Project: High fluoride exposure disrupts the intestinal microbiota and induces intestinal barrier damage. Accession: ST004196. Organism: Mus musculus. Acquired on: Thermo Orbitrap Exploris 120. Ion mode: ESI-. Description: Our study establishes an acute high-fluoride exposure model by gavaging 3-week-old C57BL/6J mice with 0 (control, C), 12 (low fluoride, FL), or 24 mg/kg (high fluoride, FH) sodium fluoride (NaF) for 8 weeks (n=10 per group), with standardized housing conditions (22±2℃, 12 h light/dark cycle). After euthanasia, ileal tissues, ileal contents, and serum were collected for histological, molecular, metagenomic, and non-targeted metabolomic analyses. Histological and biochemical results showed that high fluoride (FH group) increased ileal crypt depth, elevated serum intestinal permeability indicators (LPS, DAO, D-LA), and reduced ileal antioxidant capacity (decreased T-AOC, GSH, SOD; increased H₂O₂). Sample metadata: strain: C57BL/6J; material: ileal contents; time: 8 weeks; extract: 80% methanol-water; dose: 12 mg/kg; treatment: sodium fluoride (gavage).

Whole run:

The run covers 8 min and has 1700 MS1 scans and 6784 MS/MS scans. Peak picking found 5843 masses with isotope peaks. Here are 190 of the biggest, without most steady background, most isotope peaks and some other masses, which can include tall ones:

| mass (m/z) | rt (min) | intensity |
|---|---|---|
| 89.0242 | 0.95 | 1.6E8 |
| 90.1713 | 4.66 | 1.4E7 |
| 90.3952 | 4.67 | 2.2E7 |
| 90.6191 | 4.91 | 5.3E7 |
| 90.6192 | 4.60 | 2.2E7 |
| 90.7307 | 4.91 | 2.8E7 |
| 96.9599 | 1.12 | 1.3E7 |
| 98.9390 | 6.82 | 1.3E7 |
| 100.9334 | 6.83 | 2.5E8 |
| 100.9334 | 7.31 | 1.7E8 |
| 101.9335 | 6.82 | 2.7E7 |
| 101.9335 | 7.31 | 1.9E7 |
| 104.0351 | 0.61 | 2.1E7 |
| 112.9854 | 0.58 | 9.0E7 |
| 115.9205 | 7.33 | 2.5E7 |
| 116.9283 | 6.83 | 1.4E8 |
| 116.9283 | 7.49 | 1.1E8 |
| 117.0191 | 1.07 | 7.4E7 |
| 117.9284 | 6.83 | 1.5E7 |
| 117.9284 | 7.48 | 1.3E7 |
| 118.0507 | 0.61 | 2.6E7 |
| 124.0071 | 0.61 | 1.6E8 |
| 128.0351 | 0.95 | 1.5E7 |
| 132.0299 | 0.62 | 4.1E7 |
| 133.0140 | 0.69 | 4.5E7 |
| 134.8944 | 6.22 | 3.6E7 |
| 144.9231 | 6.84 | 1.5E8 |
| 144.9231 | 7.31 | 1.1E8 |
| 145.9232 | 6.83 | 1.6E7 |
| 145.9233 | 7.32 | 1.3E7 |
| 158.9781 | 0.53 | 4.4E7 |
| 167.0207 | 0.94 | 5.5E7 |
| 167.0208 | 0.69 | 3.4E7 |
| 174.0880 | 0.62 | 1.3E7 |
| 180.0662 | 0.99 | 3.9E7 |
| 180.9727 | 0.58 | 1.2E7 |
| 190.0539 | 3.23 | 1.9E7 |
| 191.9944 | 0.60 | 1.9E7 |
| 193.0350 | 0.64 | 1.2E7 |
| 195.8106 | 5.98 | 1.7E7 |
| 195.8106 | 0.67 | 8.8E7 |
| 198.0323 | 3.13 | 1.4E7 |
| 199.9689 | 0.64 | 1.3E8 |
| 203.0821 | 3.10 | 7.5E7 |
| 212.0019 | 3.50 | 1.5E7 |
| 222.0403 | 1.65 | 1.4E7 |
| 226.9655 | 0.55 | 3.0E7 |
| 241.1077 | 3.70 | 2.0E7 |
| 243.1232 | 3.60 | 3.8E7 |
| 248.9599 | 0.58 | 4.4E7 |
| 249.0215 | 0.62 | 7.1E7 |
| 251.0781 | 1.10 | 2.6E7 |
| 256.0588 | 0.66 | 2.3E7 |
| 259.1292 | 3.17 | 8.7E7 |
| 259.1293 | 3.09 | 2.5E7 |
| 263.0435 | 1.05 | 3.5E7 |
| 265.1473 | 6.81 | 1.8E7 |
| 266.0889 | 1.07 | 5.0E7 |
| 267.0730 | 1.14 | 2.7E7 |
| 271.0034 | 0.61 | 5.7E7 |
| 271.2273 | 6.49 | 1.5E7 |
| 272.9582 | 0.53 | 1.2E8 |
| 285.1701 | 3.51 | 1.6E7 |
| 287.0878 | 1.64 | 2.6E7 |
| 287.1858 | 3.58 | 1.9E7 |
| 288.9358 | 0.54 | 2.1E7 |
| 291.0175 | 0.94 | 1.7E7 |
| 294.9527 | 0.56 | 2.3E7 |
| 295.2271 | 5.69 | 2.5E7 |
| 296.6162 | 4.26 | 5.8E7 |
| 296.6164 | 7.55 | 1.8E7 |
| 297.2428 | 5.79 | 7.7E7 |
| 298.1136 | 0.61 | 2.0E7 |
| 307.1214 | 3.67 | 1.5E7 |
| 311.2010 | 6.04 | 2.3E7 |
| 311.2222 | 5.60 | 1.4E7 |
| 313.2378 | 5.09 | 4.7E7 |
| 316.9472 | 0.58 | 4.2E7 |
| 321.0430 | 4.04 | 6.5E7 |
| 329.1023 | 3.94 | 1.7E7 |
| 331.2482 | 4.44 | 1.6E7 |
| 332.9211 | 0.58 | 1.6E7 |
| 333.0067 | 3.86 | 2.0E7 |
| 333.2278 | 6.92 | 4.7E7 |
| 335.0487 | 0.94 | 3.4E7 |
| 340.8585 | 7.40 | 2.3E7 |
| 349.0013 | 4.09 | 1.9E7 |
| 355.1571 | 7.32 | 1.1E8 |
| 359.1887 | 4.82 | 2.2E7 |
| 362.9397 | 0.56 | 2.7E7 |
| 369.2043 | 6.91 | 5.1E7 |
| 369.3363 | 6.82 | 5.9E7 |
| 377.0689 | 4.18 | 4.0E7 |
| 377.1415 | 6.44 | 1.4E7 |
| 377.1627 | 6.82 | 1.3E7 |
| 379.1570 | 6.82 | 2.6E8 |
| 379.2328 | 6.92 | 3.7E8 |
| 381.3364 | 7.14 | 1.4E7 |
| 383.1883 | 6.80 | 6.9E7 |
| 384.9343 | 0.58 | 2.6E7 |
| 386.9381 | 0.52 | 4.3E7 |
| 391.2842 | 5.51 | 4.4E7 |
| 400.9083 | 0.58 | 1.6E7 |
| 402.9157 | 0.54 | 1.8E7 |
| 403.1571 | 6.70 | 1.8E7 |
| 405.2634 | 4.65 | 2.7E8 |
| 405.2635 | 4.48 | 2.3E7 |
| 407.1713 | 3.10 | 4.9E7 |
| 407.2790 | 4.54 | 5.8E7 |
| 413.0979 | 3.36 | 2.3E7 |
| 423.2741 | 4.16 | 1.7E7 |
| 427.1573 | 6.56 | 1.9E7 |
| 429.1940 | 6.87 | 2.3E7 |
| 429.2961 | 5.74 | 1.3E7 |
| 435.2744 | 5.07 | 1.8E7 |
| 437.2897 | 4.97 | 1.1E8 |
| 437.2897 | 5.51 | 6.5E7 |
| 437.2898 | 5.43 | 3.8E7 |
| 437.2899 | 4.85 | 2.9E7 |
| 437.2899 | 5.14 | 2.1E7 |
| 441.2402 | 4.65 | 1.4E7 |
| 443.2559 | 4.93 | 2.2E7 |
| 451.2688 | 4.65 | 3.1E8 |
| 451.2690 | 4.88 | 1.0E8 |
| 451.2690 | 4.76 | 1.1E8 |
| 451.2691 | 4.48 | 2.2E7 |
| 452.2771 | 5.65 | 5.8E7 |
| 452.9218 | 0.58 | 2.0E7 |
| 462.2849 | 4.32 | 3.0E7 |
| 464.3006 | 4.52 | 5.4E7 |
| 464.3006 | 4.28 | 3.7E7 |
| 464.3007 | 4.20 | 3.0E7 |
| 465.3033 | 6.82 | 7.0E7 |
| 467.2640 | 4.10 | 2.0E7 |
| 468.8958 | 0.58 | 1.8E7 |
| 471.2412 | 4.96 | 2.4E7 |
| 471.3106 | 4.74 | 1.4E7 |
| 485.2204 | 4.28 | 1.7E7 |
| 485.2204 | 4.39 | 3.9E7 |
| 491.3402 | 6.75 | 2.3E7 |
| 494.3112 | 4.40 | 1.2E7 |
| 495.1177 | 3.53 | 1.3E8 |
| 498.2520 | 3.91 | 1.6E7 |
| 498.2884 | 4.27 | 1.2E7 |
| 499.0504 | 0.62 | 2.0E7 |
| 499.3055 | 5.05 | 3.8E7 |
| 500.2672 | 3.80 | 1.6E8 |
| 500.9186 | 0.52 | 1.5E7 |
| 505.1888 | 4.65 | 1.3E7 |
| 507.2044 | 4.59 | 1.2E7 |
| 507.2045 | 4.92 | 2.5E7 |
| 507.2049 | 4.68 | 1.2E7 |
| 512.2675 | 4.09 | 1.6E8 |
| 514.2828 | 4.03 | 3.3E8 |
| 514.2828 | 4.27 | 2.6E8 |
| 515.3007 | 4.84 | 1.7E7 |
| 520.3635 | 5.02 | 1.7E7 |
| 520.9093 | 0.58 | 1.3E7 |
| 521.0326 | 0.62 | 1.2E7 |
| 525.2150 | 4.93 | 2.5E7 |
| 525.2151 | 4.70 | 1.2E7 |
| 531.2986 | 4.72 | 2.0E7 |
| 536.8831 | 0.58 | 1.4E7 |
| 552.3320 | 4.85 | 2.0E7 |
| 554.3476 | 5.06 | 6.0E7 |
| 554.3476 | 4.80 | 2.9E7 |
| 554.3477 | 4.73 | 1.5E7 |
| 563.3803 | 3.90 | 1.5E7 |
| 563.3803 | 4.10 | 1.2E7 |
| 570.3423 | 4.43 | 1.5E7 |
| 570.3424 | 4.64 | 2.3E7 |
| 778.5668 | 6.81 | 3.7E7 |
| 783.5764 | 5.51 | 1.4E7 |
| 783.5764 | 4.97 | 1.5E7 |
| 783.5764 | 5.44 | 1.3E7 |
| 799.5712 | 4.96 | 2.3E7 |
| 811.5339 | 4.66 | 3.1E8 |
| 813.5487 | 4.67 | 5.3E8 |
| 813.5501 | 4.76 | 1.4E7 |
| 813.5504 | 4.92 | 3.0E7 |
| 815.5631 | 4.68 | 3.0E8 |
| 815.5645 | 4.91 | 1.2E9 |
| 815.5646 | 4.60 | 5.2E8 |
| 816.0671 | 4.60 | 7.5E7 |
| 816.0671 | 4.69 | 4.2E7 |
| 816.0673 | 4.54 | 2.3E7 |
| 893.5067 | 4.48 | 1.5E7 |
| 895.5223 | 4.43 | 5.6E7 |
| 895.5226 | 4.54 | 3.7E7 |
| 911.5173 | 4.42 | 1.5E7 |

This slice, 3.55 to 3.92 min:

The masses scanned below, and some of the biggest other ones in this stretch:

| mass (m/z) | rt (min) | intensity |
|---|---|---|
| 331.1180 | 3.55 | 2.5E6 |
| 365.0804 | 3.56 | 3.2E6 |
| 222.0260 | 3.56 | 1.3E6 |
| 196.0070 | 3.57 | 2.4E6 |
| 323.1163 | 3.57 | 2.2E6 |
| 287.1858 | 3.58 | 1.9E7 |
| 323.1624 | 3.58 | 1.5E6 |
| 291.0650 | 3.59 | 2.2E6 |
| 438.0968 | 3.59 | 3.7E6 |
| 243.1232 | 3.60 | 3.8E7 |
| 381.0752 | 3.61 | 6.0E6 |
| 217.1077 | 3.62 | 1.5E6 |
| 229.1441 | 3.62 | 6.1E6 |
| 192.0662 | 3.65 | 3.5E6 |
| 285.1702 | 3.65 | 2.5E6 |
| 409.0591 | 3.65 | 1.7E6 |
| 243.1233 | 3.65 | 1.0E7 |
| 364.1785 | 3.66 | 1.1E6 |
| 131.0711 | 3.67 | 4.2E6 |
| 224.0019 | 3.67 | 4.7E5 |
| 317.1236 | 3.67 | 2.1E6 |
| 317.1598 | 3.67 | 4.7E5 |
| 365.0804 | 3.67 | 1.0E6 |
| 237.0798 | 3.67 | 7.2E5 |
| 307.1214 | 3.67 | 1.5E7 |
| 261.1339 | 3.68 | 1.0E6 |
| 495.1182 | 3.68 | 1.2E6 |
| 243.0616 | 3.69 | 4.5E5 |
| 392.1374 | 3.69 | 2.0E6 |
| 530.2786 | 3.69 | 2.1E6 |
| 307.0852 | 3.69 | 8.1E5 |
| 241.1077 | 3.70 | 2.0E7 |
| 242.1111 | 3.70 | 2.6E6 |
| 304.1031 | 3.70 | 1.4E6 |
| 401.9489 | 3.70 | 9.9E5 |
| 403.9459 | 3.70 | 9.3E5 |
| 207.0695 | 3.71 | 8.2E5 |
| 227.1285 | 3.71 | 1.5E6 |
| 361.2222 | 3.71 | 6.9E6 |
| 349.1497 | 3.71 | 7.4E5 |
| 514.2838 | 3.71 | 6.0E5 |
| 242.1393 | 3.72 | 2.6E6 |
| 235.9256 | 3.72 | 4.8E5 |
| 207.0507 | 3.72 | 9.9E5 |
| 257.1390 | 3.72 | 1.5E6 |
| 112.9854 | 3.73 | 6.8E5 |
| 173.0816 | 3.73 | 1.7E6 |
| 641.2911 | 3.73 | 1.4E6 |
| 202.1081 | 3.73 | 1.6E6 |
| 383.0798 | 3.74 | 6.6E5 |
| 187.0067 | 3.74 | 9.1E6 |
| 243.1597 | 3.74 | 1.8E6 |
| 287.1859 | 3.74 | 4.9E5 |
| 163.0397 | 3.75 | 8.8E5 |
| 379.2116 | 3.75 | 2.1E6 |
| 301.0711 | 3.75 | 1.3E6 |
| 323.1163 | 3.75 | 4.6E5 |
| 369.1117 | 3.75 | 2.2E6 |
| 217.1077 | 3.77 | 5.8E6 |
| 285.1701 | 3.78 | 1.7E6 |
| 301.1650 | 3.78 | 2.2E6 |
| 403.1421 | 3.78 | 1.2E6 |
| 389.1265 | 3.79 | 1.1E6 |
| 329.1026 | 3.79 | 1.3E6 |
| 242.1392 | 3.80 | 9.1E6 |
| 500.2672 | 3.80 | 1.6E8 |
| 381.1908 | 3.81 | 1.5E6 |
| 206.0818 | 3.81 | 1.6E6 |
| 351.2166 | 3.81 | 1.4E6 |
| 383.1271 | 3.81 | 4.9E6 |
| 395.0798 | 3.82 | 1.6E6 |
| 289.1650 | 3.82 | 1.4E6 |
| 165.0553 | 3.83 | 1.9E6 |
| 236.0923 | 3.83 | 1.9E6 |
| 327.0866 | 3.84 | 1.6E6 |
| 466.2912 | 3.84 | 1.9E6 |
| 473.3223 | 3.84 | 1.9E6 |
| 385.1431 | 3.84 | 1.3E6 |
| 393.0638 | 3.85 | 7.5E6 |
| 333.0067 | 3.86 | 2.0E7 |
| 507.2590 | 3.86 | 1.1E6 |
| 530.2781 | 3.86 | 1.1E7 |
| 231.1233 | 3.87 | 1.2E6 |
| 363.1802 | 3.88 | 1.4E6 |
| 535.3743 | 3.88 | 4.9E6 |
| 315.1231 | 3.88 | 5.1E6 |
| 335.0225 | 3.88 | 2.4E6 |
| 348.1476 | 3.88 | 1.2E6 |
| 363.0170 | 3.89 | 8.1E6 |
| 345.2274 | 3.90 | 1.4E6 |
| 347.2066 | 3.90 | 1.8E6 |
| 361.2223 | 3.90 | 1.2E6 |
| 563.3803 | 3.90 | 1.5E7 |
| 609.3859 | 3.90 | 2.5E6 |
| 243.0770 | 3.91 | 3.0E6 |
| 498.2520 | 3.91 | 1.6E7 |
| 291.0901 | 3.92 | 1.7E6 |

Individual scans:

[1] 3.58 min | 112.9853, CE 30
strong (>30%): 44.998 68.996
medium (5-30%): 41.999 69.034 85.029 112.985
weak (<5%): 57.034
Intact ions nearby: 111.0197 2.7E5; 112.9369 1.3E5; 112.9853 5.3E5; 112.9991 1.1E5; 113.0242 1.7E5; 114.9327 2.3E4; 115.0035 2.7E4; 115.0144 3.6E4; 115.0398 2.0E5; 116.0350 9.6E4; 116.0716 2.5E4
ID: Ion C2F3O2-, likely [M-H]- of C2HF3O2; structure open.

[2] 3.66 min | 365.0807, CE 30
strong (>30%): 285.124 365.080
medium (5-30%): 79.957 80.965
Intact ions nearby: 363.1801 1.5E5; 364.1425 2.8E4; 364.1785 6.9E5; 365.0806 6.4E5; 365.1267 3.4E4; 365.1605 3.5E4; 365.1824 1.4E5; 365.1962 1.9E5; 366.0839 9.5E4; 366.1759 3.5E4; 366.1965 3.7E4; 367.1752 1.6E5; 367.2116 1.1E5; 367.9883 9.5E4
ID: Ion C16H17N2O6S-, likely [M-H]- of C16H18N2O6S; structure open. (p = 0.96).
Peaks:
- m/z 365.080 C16H17N2O6S- (precursor)
- m/z 285.124 C16H17N2O3- loss of SO3
- m/z 80.965 HO3S-

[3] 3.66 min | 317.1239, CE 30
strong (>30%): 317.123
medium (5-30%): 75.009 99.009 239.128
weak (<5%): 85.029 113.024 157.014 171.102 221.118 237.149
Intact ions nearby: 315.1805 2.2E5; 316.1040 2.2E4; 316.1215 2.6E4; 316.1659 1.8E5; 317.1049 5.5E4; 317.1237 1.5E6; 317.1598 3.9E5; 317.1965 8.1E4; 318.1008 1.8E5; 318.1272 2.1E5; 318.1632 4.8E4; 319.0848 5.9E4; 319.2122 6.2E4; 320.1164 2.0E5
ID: Ion C14H21O8-, likely [M-H]- of C14H22O8; structure open. (p = 0.97).
Peaks:
- m/z 317.123 C14H21O8- (precursor)
- m/z 239.128 C13H19O4- loss of CH2O4
- m/z 221.118 C13H17O3- loss of CH4O5
- m/z 171.102 C9H15O3- loss of C5H6O5
- m/z 157.014 C6H5O5- loss of C8H16O3
- m/z 113.024 C5H5O3-
- m/z 99.009 C4H3O3-
- m/z 85.029 C4H5O2-
- m/z 75.009 C2H3O3-

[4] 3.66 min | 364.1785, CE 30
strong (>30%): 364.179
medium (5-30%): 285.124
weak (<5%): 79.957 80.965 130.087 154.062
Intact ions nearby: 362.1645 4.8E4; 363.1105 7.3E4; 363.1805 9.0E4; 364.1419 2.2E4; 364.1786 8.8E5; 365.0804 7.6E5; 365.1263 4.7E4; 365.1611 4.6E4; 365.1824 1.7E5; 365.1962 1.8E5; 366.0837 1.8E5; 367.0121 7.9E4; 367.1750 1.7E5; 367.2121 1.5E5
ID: Tentative formulas, best first: C18H27N3O3P- 0.15.

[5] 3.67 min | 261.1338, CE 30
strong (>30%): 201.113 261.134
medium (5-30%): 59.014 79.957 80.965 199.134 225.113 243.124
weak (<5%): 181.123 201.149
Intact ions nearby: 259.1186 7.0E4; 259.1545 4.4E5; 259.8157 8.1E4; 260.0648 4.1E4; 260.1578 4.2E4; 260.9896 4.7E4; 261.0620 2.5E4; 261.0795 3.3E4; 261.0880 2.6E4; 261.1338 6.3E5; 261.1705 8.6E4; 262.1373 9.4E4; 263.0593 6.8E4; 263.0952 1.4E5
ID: Composition C12H21O6-; not identified further. (p = 1.00).
Peaks:
- m/z 261.134 C12H21O6- (precursor)
- m/z 243.124 C12H19O5- loss of H2O
- m/z 225.113 C12H17O4- loss of 2 H2O
- m/z 201.113 C10H17O4- loss of C2H4O2
- m/z 199.134 C11H19O3- loss of CH2O3
- m/z 181.123 C11H17O2- loss of CH4O4
- m/z 59.014 C2H3O2-

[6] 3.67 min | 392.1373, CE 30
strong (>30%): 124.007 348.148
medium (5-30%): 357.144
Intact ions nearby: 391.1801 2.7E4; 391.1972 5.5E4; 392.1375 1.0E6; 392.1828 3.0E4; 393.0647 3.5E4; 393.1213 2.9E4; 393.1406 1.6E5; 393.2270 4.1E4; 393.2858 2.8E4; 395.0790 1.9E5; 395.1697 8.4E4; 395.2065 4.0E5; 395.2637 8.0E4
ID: Tentative composition C16H26NO8S-. (p = 0.64).
Peaks:
- m/z 348.148 C15H26NO6S- loss of CO2
- m/z 124.007 C2H6NO3S-

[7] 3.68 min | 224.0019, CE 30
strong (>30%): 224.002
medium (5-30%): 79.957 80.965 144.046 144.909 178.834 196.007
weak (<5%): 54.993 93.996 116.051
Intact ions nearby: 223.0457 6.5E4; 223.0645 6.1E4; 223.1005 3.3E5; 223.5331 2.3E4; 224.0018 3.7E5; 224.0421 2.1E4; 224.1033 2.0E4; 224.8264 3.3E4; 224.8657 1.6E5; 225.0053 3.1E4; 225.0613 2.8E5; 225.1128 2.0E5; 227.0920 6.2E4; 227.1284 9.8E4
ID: Ion C9H6NO4S-, likely [M-H]- of C9H7NO4S; structure open. (p = 0.99). Class: Indoles and derivatives.
Structure candidates for C9H7NO4S [M-H]-, most likely first:
- 3-formyl-1H-indole-2-sulfonic acid, O=Cc1c(S(=O)(=O)O)[nH]c2ccccc12, p=5%
- 3-formyl-1H-indole-5-sulfonic acid, O=Cc1c[nH]c2ccc(S(=O)(=O)O)cc12, p=5%
- 2-formyl-1H-indole-3-sulfonic acid, O=Cc1[nH]c2ccccc2c1S(=O)(=O)O, p=4%
- none of these, p=86%
Peaks:
- m/z 224.002 C9H6NO4S- (precursor)
- m/z 196.007 C8H6NO3S- loss of CO
- m/z 144.046 C9H6NO- loss of SO3
- m/z 116.051 C8H6N- loss of CO4S
- m/z 80.965 HO3S- loss of C9H5NO

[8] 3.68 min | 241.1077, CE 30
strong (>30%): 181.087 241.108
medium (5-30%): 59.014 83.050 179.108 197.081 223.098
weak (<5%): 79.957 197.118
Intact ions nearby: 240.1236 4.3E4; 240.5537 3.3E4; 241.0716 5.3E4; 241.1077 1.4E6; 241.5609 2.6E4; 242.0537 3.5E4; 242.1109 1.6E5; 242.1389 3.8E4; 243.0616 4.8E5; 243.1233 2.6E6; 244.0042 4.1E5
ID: Composition C12H17O5-; not identified further. (p = 1.00).
Peaks:
- m/z 241.108 C12H17O5- (precursor)
- m/z 223.098 C12H15O4- loss of H2O
- m/z 197.118 C11H17O3- loss of CO2
- m/z 197.081 C10H13O4- loss of C2H4O
- m/z 181.087 C10H13O3- loss of C2H4O2
- m/z 179.108 C11H15O2- loss of CH2O3
- m/z 83.050 C5H7O- loss of C7H10O4
- m/z 59.014 C2H3O2- loss of C10H14O3

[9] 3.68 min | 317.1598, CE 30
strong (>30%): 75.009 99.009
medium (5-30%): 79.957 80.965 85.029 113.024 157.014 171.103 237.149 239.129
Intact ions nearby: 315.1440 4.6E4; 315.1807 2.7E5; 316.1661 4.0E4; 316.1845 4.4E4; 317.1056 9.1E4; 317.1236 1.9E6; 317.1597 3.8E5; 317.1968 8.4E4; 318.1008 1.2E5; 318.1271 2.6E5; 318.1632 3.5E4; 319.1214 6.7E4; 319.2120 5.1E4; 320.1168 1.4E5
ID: Tentative composition C15H25O7-. (p = 0.69) The spectrum may be mixed.
Peaks:
- m/z 239.129 C13H19O4- loss of C2H6O3
- m/z 237.149 C14H21O3- loss of CH4O4
- m/z 171.103 C9H15O3- loss of C6H10O4
- m/z 157.014 C6H5O5- loss of C9H20O2
- m/z 113.024 C5H5O3-
- m/z 99.009 C4H3O3-
- m/z 85.029 C4H5O2-
- m/z 75.009 C2H3O3-

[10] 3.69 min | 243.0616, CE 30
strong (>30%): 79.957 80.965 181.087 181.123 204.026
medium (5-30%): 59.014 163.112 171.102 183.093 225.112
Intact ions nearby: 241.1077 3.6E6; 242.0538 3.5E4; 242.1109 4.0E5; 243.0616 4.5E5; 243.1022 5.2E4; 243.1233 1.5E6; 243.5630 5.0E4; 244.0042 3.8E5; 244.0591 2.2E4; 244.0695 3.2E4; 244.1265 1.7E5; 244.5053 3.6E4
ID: Unassigned. The spectrum may be mixed.

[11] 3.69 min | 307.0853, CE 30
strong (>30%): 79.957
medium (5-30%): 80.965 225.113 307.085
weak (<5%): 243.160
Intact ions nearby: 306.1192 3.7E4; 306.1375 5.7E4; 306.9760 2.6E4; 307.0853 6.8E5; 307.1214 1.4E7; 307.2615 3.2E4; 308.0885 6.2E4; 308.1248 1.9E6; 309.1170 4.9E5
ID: Ion C12H19O7S-, likely [M-H]- of C12H20O7S; structure open. This scan alone may not settle the call. (p = 0.90) The spectrum may be mixed.
Peaks:
- m/z 307.085 C12H19O7S- (precursor)
- m/z 225.113 C12H17O4- loss of H2O3S
- m/z 80.965 HO3S-

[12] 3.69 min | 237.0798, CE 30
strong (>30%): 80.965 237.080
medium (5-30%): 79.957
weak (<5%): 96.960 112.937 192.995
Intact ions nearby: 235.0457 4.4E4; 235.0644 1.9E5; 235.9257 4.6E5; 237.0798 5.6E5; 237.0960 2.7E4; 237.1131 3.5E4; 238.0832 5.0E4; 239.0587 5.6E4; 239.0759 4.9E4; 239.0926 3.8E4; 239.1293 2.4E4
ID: Composition C9H17O5S-; not identified further. (p = 1.00).
Peaks:
- m/z 237.080 C9H17O5S- (precursor)
- m/z 96.960 HO4S- loss of C9H16O
- m/z 80.965 HO3S- loss of C9H16O2

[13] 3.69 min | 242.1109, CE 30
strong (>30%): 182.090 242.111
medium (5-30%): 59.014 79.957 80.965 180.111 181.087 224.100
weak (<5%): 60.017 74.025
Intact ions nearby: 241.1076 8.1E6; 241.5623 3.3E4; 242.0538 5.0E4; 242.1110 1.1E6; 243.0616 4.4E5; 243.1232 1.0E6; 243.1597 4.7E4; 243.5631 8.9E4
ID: Composition C12H17O5-; not identified further. The selected precursor is its M+1 isotope peak.

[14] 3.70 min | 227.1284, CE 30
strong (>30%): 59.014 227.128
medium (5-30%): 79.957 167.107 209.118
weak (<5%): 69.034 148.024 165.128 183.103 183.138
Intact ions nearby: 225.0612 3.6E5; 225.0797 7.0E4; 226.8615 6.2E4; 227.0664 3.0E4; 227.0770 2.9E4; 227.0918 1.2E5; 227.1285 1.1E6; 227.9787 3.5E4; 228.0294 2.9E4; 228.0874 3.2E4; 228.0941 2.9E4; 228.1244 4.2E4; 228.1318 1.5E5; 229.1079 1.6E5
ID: Composition C12H19O4-; not identified further. (p = 1.00).
Peaks:
- m/z 227.128 C12H19O4- (precursor)
- m/z 209.118 C12H17O3- loss of H2O
- m/z 167.107 C10H15O2- loss of C2H4O2
- m/z 165.128 C11H17O- loss of CH2O3
- m/z 59.014 C2H3O2- loss of C10H16O2

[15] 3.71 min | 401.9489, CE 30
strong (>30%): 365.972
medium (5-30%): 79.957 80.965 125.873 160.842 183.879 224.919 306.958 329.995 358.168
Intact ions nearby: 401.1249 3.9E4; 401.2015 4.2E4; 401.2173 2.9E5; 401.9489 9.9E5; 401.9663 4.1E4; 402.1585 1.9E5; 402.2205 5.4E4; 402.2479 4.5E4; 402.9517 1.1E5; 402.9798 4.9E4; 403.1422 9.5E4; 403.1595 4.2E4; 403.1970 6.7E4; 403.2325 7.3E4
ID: Likely inorganic or metal-containing ion. (p = 0.65)

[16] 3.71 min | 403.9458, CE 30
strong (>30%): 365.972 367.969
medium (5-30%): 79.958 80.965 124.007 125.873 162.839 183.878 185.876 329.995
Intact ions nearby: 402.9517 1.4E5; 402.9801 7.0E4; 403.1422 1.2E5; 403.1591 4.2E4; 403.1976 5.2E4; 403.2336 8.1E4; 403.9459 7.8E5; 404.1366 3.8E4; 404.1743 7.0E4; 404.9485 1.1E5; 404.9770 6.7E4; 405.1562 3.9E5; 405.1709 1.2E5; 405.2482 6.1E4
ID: Likely inorganic or metal-containing ion. (p = 0.65)

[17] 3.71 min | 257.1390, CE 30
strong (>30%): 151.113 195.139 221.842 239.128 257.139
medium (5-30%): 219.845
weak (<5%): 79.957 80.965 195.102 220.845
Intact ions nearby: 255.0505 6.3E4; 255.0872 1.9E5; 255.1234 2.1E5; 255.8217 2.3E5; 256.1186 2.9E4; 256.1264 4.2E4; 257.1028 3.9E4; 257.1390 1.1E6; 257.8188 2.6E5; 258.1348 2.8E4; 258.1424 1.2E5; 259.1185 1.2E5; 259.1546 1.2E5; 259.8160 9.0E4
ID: Ion C13H21O5-, likely [M-H]- of C13H22O5; structure open. (p = 0.99).
Peaks:
- m/z 257.139 C13H21O5- (precursor)
- m/z 239.128 C13H19O4- loss of H2O
- m/z 195.139 C12H19O2- loss of CH2O3
- m/z 151.113 C10H15O- loss of C3H6O4

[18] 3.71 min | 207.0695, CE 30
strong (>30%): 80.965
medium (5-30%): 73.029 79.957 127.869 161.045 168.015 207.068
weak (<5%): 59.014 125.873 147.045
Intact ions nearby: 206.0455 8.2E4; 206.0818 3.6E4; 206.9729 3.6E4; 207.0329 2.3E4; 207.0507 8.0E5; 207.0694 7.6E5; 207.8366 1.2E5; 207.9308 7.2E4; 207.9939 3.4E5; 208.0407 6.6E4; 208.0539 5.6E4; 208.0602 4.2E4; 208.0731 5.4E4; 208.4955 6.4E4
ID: Tentative formulas, best first: C8H15O4S- 0.50. If right, neutral C8H16O4S, [M-H]-. Assuming C8H15O4S-: fragments: 80.965 HO3S-, 73.029 C3H5O2-. The spectrum may be mixed.

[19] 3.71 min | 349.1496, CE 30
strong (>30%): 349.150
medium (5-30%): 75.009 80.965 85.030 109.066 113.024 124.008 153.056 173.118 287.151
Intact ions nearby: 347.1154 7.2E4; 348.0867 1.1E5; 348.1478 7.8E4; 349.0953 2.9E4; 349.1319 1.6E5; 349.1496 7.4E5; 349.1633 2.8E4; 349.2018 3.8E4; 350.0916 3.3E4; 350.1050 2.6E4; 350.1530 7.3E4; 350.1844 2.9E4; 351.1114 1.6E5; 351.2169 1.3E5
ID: Composition C15H25O9-; not identified further. (p = 1.00).
Peaks:
- m/z 349.150 C15H25O9- (precursor)
- m/z 173.118 C9H17O3- loss of C6H8O6
- m/z 153.056 C8H9O3- loss of C7H16O6
- m/z 113.024 C5H5O3-
- m/z 109.066 C7H9O-
- m/z 85.030 C4H5O2-
- m/z 75.009 C2H3O3-

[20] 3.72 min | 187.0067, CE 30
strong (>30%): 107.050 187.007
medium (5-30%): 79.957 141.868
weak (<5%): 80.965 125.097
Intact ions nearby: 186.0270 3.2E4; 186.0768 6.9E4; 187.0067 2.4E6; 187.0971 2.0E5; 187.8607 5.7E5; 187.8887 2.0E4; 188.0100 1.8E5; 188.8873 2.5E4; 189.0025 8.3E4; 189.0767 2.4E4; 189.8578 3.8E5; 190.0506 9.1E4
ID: Composition C7H7O4S-; not identified further. (p = 1.00). Class: Organic sulfuric acids and derivatives.
Peaks:
- m/z 187.007 C7H7O4S- (precursor)
- m/z 107.050 C7H7O- loss of SO3
- m/z 80.965 HO3S- loss of C7H6O

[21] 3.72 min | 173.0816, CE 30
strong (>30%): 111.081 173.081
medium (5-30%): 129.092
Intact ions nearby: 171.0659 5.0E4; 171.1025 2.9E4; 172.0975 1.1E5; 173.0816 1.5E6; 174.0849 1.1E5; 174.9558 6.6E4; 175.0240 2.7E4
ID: Composition C8H13O4-; not identified further. (p = 1.00). Class: Fatty Acyls. May be an in-source fragment.
Peaks:
- m/z 173.081 C8H13O4- (precursor)
- m/z 129.092 C7H13O2- loss of CO2
- m/z 111.081 C7H11O- loss of CH2O3

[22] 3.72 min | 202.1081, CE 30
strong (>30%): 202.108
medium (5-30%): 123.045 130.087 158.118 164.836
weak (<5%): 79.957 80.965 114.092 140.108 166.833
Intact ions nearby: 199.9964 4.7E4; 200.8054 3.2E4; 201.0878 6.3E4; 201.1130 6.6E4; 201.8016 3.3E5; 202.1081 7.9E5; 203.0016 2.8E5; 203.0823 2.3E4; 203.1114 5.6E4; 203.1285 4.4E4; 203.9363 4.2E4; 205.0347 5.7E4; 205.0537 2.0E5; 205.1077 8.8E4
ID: Ion C9H16NO4-, likely [M-H]- of C9H17NO4; structure open. (p = 0.99). Class: Carboxylic acids and derivatives.
Peaks:
- m/z 202.108 C9H16NO4- (precursor)
- m/z 158.118 C8H16NO2- loss of CO2
- m/z 140.108 C8H14NO- loss of CH2O3
- m/z 130.087 C6H12NO2- loss of C3H4O2
- m/z 123.045 C7H7O2-
- m/z 114.092 C6H12NO- loss of C3H4O3

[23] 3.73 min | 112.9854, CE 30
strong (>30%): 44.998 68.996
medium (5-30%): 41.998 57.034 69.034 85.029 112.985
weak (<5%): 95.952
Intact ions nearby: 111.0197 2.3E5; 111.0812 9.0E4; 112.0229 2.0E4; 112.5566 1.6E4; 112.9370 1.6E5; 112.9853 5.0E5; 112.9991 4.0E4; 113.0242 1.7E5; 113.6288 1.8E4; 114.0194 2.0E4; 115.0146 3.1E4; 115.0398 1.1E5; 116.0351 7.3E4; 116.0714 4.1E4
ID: Ion C2F3O2-, likely [M-H]- of C2HF3O2; structure open.

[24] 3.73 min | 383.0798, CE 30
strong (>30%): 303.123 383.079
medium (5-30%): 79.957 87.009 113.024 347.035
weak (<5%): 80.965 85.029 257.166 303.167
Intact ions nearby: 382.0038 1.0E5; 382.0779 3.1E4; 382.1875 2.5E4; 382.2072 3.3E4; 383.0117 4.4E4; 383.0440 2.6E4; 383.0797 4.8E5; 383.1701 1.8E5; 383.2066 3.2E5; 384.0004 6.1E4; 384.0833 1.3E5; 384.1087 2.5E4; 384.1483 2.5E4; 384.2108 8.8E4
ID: Tentative composition C17H19O8S-. (p = 0.58) The spectrum may be mixed.
Peaks:
- m/z 383.079 C17H19O8S- (precursor)
- m/z 303.123 C17H19O5- loss of SO3
- m/z 113.024 C5H5O3-
- m/z 87.009 C3H3O3-
- m/z 85.029 C4H5O2-
- m/z 80.965 HO3S-

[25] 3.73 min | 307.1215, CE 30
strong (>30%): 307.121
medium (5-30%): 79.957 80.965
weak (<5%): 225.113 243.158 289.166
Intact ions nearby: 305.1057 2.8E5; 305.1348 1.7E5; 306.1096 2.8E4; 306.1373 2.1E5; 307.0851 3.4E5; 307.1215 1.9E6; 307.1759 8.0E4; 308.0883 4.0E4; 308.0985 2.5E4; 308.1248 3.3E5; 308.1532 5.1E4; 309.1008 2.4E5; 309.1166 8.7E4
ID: Ion C13H23O6S-, likely [M-H]- of C13H24O6S; structure open. (p = 0.76).
Peaks:
- m/z 307.121 C13H23O6S- (precursor)
- m/z 225.113 C12H17O4-
- m/z 80.965 HO3S-

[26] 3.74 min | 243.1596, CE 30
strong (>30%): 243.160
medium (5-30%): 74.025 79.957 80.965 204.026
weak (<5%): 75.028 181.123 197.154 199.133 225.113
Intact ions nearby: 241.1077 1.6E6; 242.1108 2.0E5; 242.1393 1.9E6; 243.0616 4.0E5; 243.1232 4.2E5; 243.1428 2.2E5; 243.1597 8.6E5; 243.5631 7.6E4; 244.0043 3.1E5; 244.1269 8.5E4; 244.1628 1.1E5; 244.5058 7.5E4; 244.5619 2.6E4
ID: Tentative composition C13H23O4-. The spectrum may be mixed.

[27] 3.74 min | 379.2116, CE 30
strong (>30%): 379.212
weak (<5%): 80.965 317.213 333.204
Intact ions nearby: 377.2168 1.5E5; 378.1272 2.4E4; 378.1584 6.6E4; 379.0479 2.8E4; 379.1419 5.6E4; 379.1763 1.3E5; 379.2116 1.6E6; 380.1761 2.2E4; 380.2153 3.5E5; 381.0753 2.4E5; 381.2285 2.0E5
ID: Composition C21H31O6-; not identified further.

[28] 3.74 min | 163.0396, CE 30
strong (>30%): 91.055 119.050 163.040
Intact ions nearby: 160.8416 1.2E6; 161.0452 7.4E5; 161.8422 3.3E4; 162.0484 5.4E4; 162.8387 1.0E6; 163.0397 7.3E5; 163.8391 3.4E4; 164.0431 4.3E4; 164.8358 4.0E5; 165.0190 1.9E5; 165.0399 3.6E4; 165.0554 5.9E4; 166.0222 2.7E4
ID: Ion C9H7O3-, likely [M-H]- of C9H8O3; structure open. (p = 0.99).
Structure candidates for C9H8O3 [M-H]-, most likely first:
- Phenylpyruvic acid, O=C(O)C(=O)Cc1ccccc1, p=12%
- 2-Acetylbenzoic acid, CC(=O)c1ccccc1C(=O)O, p=4%
- 3-hydroxycinnamic acid, O=C(O)C=Cc1cccc(O)c1, p=4%
- none of these, p=80%
Peaks:
- m/z 163.040 C9H7O3- (precursor)
- m/z 119.050 C8H7O- loss of CO2
- m/z 91.055 C7H7- loss of C2O3

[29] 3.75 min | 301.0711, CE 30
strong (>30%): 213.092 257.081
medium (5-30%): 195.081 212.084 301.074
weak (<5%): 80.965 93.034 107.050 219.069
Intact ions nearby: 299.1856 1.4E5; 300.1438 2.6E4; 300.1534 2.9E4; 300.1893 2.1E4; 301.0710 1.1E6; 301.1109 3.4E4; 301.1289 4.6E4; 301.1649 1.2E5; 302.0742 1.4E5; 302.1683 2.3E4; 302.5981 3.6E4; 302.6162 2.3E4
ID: Ion C16H13O6-, likely [M-H]- of C16H14O6; structure open. (p = 0.99).
Peaks:
- m/z 301.074 C16H13O6- (precursor)
- m/z 257.081 C15H13O4- loss of CO2
- m/z 213.092 C14H13O2- loss of C2O4
- m/z 212.084 C14H12O2-•
- m/z 195.081 C14H11O- loss of C2H2O5
- m/z 107.050 C7H7O- loss of C9H6O5

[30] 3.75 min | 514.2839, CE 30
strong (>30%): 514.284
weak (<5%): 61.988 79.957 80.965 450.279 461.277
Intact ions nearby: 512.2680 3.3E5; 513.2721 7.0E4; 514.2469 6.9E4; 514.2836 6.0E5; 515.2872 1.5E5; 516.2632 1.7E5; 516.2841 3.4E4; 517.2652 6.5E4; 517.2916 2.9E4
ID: Tentative composition C26H44NO7S-. This scan alone may not settle the call. (p = 0.85).
Peaks:
- m/z 514.284 C26H44NO7S- (precursor)
- m/z 461.277 C26H39NO6-•
- m/z 80.965 HO3S-

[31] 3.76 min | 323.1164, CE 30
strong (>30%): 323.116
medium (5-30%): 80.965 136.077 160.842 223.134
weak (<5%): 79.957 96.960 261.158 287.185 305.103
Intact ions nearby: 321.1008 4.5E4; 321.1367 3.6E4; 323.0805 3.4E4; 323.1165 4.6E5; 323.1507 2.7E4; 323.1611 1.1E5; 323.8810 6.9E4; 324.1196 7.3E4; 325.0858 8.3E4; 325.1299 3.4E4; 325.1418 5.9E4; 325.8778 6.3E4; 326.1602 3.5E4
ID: Composition C13H23O7S-; not identified further. This scan alone may not settle the call.

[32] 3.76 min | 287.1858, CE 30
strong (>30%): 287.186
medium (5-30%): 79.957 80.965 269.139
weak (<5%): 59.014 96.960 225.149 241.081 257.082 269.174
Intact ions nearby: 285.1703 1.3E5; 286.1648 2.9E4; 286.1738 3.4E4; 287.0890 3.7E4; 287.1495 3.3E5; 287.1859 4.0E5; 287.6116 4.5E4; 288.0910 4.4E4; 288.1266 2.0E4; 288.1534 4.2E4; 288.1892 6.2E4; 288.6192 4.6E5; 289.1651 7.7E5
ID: Tentative composition C15H27O5-. The spectrum may be mixed.

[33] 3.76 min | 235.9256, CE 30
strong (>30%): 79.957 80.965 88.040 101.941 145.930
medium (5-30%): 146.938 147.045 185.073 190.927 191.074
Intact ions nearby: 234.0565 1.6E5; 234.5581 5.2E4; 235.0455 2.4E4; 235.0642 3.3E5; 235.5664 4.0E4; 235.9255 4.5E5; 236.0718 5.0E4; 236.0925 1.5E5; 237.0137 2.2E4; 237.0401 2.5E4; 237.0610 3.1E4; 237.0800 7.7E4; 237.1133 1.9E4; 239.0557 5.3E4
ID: Likely inorganic or metal-containing ion. (p = 0.80)

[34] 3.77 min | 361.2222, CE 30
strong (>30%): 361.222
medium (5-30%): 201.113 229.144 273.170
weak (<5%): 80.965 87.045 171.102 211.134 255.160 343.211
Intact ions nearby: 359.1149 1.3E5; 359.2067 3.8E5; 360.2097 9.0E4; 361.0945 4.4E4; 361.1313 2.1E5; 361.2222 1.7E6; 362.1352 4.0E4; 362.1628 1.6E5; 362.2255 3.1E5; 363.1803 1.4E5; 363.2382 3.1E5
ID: Ion C18H33O7-, likely [M-H]- of C18H34O7; structure open. (p = 0.98).
Structure candidates for C18H34O7 [M-H]-, most likely first:
- CCC(O)C(O)CC(O)C(O)C=CC(O)CCCCCCCC(=O)O (in silico), p=7%
- CCC(O)C(O)CC1OC(C(O)CCCCCCCC(=O)O)CC1O (in silico), p=4%
- none of these, p=89%
Peaks:
- m/z 361.222 C18H33O7- (precursor)
- m/z 343.211 C18H31O6- loss of H2O
- m/z 273.170 C14H25O5- loss of C4H8O2
- m/z 255.160 C14H23O4- loss of C4H10O3
- m/z 229.144 C12H21O4- loss of C6H12O3
- m/z 211.134 C12H19O3- loss of C6H14O4
- m/z 201.113 C10H17O4- loss of C8H16O3
- m/z 171.102 C9H15O3- loss of C9H18O4
- m/z 87.045 C4H7O2-

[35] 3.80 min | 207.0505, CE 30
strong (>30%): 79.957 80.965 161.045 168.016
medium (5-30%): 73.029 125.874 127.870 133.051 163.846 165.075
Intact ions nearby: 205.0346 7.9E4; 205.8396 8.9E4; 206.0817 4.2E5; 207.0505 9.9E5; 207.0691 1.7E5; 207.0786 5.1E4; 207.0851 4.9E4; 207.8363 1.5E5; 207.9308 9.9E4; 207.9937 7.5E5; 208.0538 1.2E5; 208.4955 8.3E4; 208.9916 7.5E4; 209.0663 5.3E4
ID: Composition C7H11O7-; not identified further. Much of the strong signal is not assigned to this ion.

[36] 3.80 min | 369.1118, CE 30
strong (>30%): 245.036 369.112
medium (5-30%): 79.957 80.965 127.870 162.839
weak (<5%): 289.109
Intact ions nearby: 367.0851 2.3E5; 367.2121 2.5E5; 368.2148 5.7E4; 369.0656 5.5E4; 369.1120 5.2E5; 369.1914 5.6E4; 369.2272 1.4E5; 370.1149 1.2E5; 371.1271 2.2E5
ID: Tentative formulas, best first: C16H21N2O6S- 0.22; C19H18ClN4O2- 0.21.

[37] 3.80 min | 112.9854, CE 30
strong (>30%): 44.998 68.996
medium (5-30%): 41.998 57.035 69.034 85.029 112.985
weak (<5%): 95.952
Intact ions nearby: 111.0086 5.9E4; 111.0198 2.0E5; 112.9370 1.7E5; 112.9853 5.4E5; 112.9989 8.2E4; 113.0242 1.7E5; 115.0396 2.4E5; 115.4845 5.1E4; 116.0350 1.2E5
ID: Ion C2F3O2-, likely [M-H]- of C2HF3O2; structure open.

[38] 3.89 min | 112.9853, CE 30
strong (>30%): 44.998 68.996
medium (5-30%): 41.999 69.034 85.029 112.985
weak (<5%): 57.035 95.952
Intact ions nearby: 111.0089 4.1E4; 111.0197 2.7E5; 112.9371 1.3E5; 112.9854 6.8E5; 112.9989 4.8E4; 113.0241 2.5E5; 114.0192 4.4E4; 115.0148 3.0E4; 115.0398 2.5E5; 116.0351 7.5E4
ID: Ion C2F3O2-, likely [M-H]- of C2HF3O2; structure open.

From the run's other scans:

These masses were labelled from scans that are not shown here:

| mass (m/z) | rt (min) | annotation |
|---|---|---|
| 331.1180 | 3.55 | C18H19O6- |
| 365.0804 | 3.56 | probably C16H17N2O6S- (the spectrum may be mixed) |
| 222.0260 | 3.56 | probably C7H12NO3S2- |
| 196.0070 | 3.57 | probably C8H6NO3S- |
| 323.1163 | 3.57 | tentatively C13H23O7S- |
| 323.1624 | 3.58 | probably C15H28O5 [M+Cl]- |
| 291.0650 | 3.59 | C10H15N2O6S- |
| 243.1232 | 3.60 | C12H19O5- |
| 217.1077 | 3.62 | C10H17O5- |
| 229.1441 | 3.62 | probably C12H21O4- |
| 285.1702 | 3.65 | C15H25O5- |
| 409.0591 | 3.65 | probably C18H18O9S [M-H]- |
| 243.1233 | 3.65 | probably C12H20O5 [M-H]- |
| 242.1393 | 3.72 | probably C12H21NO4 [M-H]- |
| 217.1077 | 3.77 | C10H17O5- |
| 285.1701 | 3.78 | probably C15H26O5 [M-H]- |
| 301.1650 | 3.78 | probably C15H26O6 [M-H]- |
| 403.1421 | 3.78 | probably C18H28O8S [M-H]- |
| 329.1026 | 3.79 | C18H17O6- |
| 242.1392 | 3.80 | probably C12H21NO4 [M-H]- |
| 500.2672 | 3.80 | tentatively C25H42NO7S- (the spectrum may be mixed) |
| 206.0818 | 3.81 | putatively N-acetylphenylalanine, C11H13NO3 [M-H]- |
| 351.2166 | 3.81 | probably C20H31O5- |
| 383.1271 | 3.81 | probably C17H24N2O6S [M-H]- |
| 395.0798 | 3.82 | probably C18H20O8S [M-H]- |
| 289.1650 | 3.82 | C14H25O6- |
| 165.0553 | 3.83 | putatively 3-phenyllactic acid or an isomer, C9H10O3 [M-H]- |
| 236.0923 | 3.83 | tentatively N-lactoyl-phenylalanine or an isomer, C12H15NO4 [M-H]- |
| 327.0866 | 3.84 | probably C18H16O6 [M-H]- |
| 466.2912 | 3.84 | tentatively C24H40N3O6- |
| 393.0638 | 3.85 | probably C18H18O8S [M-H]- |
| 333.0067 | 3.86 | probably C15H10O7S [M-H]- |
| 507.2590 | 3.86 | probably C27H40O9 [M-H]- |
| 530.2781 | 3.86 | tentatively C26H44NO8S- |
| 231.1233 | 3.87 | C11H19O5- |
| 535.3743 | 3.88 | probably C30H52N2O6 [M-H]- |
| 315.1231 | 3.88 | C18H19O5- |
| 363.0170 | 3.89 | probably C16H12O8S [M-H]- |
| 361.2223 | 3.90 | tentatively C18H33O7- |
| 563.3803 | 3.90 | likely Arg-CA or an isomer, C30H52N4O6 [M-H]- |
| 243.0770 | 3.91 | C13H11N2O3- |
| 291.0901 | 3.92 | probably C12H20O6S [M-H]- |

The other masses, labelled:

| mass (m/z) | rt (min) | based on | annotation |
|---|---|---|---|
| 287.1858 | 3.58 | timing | probably [M-H]- of the molecule that gives 323.1624 (C15H28O5) |
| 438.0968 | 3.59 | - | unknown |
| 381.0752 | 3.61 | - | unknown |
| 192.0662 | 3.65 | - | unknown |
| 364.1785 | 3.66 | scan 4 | unknown |
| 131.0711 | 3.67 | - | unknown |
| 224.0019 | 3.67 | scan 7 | probably C9H7NO4S [M-H]- |
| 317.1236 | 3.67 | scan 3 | probably C14H22O8 [M-H]- |
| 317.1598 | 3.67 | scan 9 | tentatively C15H25O7- (the spectrum may be mixed) |
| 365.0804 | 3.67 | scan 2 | probably C16H18N2O6S [M-H]- |
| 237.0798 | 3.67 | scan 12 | C9H17O5S- |
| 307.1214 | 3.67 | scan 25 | probably C13H24O6S [M-H]- |
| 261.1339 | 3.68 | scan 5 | C12H21O6- |
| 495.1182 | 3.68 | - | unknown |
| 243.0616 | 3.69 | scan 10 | unknown |
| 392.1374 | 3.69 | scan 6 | tentatively C16H26NO8S- |
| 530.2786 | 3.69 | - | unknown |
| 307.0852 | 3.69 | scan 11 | probably C12H20O7S [M-H]- (the spectrum may be mixed) |
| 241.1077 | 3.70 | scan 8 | C12H17O5- |
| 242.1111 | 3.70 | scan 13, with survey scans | probably an isotope peak of 241.1077 |
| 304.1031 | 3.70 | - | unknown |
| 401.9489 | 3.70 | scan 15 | probably an inorganic or metal-containing ion |
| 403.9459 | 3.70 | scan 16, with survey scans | probably an isotope peak of 401.9489 |
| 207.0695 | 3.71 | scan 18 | unknown |
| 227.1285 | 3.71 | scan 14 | C12H19O4- |
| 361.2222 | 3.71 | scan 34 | probably C18H34O7 [M-H]- |
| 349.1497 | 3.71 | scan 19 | C15H25O9- |
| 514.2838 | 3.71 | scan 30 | tentatively C26H44NO7S- |
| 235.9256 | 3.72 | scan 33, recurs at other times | probably an inorganic or metal-containing ion (perhaps background, or a peak's tail) |
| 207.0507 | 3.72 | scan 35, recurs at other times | probably C7H11O7- (the spectrum may be mixed) (perhaps background, or a peak's tail) |
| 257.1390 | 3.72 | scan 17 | probably C13H22O5 [M-H]- |
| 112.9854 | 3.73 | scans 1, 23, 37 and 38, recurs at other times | probably C2HF3O2 [M-H]- (perhaps background, or a peak's tail) |
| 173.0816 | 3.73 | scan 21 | C8H13O4- |
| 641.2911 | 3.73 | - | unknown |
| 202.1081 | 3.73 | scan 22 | probably C9H17NO4 [M-H]- |
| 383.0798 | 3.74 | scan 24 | tentatively C17H19O8S- (the spectrum may be mixed) |
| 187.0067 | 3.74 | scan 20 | C7H7O4S- |
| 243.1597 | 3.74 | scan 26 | tentatively C13H23O4- (the spectrum may be mixed) |
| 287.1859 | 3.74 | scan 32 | tentatively C15H27O5- (the spectrum may be mixed) |
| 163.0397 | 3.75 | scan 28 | probably C9H8O3 [M-H]- |
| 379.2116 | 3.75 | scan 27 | probably C21H31O6- |
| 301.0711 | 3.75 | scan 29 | probably C16H14O6 [M-H]- |
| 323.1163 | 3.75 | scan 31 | probably C13H23O7S- |
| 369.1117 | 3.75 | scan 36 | unknown |
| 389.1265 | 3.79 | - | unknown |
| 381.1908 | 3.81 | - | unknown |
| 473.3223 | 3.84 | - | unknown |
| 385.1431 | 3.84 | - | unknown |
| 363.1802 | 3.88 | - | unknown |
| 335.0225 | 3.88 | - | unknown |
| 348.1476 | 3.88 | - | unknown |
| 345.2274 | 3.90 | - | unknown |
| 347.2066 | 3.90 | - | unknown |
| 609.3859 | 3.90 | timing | probably [M+HCOO]- of the molecule that gives 563.3803 (likely Arg-CA or an isomer) |
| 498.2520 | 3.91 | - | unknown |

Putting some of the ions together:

- At 3.58 min, 2 masses probably come from one molecule, C15H28O5: 323.1624 [M+Cl]- and 287.1858 [M-H]-.
- At 3.90 min, 2 masses probably come from one molecule, likely Arg-CA or an isomer (C30H52N4O6): 563.3803 [M-H]- and 609.3859 [M+HCOO]-.